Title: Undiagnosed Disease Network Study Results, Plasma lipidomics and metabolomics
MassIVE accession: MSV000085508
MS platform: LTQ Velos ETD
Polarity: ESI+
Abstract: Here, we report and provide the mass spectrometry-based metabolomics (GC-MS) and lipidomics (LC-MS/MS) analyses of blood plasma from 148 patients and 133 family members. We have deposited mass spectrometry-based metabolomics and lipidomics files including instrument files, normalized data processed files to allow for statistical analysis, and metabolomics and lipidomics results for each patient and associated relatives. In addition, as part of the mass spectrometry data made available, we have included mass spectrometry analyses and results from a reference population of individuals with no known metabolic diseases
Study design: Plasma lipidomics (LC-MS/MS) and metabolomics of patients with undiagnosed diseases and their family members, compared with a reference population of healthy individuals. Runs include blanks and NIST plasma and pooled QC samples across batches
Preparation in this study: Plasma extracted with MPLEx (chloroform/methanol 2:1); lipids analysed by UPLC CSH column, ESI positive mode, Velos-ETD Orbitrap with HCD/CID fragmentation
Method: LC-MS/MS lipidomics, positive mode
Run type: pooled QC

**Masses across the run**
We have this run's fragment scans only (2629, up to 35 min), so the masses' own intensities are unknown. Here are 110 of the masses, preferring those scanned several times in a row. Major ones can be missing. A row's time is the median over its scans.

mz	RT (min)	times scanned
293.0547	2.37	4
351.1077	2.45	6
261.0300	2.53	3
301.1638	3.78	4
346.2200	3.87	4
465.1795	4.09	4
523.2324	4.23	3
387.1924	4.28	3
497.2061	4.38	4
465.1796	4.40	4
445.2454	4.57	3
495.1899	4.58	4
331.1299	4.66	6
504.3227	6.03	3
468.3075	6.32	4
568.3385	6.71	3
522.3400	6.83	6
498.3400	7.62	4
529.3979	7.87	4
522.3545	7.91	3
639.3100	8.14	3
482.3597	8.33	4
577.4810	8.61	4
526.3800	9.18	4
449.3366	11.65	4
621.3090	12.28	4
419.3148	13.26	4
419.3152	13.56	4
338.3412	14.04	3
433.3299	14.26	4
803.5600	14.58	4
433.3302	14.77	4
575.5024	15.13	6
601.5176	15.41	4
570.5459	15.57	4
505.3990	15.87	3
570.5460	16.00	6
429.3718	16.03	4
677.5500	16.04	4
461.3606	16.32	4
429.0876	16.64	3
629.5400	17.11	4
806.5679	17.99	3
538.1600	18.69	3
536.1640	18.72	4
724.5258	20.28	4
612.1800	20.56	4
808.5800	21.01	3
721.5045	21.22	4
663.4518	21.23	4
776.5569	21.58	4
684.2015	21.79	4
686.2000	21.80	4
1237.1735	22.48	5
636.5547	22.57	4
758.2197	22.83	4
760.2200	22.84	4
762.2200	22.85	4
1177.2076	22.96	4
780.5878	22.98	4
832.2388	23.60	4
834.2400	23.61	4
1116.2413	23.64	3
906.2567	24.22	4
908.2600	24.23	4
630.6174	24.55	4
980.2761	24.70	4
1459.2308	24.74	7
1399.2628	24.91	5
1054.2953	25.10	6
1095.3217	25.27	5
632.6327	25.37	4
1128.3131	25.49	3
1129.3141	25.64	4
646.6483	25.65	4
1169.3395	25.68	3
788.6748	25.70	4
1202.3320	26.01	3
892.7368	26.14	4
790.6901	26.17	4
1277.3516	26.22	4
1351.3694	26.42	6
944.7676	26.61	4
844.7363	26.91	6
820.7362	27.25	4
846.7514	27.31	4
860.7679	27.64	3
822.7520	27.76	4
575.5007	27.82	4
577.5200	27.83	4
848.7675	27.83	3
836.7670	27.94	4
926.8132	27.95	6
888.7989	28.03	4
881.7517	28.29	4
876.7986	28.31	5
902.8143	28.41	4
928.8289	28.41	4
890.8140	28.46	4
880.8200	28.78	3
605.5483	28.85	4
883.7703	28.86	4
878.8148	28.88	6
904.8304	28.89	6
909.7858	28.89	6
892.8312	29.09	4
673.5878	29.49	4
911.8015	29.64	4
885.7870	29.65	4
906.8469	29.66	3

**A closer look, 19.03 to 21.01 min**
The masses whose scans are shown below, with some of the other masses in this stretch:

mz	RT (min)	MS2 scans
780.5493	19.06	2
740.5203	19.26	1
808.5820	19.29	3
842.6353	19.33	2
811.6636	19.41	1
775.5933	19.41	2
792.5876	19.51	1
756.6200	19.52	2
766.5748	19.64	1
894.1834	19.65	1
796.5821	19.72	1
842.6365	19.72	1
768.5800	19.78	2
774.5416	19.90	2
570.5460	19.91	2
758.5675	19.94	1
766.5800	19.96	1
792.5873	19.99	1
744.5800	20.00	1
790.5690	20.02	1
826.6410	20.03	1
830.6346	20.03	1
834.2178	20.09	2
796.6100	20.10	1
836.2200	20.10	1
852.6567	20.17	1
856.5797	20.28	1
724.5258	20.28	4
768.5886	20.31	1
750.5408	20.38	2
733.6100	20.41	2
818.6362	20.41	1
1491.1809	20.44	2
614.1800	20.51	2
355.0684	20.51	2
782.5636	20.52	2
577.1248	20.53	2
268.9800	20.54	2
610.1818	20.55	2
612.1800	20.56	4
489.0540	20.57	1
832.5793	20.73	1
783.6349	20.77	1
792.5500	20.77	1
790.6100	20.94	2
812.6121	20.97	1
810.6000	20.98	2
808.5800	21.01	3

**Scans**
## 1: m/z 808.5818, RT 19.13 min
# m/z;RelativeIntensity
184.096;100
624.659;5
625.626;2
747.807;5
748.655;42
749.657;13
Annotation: Best ion formula, uncertain: C46H83NO8P+.
Peak assignments: 184.096 = C9H14NO3+

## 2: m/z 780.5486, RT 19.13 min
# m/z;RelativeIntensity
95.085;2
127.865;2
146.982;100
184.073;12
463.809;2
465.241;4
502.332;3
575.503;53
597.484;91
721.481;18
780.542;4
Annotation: Ion C42H80NNaO8P+, likely [M+Na]+ of C42H80NO8P; structure open. Class: Glycerophospholipids.
Peak assignments: 146.982 = C2H5NaO4P+; 780.542 = C42H80NNaO8P+ (precursor)

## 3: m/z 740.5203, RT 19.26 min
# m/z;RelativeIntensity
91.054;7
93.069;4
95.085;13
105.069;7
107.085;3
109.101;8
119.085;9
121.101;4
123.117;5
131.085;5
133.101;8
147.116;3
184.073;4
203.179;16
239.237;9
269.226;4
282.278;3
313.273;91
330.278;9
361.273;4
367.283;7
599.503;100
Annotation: Lipid: PE 36:4 (C41H74NO8P, [M+H]+).
Peak assignments: 91.054 = C7H7+; 95.085 = C7H11+; 105.069 = C8H9+; 109.101 = C8H13+; 119.085 = C9H11+; 123.117 = C9H15+; 131.085 = C10H11+; 133.101 = C10H13+; 203.179 = C15H23+; 239.237 = C16H31O+; 269.226 = C20H29+; 313.273 = C19H37O3+; 330.278 = C22H36NO+; 361.273 = C23H37O3+; 367.283 = C22H39O4+; 599.503 = C39H67O4+

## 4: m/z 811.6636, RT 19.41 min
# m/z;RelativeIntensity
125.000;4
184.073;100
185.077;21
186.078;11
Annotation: sphingomyelin; SM 42:3;O2; C47H91N2O6P; [M+H]+.
Peak assignments: 184.073 = C5H15NO4P+

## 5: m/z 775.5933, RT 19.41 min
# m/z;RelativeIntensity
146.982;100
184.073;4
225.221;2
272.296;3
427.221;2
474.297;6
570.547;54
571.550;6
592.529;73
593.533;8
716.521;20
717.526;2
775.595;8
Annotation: Best ion formula, uncertain: C42H84N2O8P+. A better scan would help confirm this.
Peak assignments: 184.073 = C5H15NO4P+; 474.297 = C24H45NO6P+; 592.529 = C37H70NO4+; 716.521 = C39H75NO8P+ (loss of C3H9N); 775.595 = C42H84N2O8P+ (precursor)

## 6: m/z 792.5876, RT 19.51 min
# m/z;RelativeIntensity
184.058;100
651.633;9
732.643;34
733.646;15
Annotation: Best ion formula, uncertain: C46H83NO7P+.

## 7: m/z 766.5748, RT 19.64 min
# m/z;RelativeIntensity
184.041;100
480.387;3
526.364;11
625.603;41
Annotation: Best ion formula, uncertain: C44H81NO7P+. A better scan would help confirm this.

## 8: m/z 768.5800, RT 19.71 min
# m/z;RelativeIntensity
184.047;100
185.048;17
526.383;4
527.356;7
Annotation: Best ion formula, uncertain: C44H81NO7P+. The selected precursor is its M+2 isotope peak.

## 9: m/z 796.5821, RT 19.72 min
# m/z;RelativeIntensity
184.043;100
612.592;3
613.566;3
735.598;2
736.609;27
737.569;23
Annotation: Best ion formula, uncertain: C45H83NO8P+.
Peak assignments: 737.569 = C43H80NO6P+•

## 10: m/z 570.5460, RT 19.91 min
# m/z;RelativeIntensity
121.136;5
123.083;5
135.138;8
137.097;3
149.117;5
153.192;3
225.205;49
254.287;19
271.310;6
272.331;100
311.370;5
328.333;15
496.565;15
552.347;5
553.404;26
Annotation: Best ion formula, uncertain: C35H72NO4+. A better scan would help confirm this.

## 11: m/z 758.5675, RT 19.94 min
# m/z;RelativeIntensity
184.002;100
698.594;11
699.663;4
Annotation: Probably PC 34:2, C42H80NO8P, as [M+H]+.

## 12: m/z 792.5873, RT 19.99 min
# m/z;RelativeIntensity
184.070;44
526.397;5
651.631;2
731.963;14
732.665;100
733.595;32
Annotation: Best ion formula, uncertain: C46H83NO7P+. Much of the strong signal is not assigned to this ion.

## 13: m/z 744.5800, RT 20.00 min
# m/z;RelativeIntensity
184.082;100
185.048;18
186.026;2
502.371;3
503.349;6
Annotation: Best ion formula, uncertain: C42H81NO7P+. The selected precursor is its M+2 isotope peak.

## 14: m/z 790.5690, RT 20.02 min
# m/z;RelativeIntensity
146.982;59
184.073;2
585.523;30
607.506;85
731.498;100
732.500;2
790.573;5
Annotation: Ion C44H82NNaO7P+, likely [M+Na]+ of C44H82NO7P; structure open. Class: Glycerophospholipids.
Peak assignments: 146.982 = C2H5NaO4P+; 731.498 = C41H73NaO7P+ (loss of C3H9N); 790.573 = C44H82NNaO7P+ (precursor)

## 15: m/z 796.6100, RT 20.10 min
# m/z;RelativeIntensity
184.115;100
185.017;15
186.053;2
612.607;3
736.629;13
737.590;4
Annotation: Best ion formula, uncertain: C46H85NO7P+. The selected precursor is its M+2 isotope peak.

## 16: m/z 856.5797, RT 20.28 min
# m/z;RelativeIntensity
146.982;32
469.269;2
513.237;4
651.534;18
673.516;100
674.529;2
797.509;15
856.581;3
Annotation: A weak lead: PC 40:6, C48H84NO8P, [M+Na]+.
Peak assignments: 146.982 = C2H5NaO4P+; 797.509 = C45H75NaO8P+ (loss of C3H9N); 856.581 = C48H84NNaO8P+ (precursor)

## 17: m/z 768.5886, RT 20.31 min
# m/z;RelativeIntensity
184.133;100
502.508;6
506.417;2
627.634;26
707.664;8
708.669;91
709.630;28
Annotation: Probably PC 36:2, C44H84NO8P, as [M+H-H2O]+.
Peak assignments: 184.133 = C10H18NO2+; 627.634 = C43H81NO+•

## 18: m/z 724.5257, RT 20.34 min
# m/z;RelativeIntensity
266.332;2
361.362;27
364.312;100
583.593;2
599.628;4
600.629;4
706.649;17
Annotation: Best ion formula, uncertain: C41H75NO7P+. A better scan would help confirm this.

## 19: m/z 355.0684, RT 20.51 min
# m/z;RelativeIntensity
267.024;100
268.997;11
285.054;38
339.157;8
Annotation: Likely siloxane background ion. A better scan would help confirm this.

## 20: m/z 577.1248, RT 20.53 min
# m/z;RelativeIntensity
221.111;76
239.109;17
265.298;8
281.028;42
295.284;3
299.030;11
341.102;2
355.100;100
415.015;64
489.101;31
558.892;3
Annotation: Likely siloxane background ion. A better scan would help confirm this.

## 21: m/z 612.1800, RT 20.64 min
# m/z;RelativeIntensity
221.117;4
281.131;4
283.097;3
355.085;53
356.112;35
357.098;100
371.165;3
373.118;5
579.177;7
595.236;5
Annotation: Likely siloxane background ion. A better scan would help confirm this.

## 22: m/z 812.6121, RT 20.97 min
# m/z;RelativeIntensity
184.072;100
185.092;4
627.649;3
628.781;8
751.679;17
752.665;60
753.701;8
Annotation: phosphatidylcholine; PC 38:3; C46H86NO8P; [M+H]+.
Peak assignments: 184.072 = C5H15NO4P+

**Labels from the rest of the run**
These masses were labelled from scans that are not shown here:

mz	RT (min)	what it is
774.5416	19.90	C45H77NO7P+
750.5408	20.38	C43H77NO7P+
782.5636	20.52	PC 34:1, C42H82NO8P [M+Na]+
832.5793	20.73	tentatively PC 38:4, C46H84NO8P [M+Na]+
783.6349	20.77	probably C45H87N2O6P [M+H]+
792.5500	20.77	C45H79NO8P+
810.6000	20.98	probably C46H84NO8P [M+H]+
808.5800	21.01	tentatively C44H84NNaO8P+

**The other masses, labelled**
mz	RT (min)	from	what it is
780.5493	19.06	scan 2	probably C42H80NO8P [M+Na]+
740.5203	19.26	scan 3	PE 36:4, C41H74NO8P [M+H]+
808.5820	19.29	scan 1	tentatively C46H83NO8P+
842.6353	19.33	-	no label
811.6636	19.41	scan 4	SM 42:3;O2, C47H91N2O6P [M+H]+
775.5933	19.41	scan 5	tentatively C42H84N2O8P+
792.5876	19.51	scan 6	tentatively C46H83NO7P+
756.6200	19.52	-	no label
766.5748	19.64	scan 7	tentatively C44H81NO7P+
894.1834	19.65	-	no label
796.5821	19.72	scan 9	tentatively C45H83NO8P+
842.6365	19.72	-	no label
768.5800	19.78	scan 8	perhaps an isotope peak of C44H81NO7P+
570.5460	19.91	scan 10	tentatively C35H72NO4+
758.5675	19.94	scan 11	likely PC 34:2, C42H80NO8P [M+H]+
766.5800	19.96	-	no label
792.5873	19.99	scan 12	tentatively C46H83NO7P+ (the spectrum may be mixed)
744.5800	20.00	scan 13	perhaps an isotope peak of C42H81NO7P+
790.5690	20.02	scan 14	probably C44H82NO7P [M+Na]+
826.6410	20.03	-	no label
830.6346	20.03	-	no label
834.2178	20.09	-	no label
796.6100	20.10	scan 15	perhaps an isotope peak of C46H85NO7P+
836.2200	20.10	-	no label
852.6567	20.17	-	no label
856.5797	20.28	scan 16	tentatively PC 40:6, C48H84NO8P [M+Na]+
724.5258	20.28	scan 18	tentatively C41H75NO7P+
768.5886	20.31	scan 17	likely PC 36:2, C44H84NO8P [M+H-H2O]+
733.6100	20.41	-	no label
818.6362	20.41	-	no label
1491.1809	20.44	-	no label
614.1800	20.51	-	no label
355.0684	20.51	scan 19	probably a siloxane background ion
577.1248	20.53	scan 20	probably a siloxane background ion
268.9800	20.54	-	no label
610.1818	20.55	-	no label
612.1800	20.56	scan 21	probably a siloxane background ion
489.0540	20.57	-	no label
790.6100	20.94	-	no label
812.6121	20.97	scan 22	PC 38:3, C46H86NO8P [M+H]+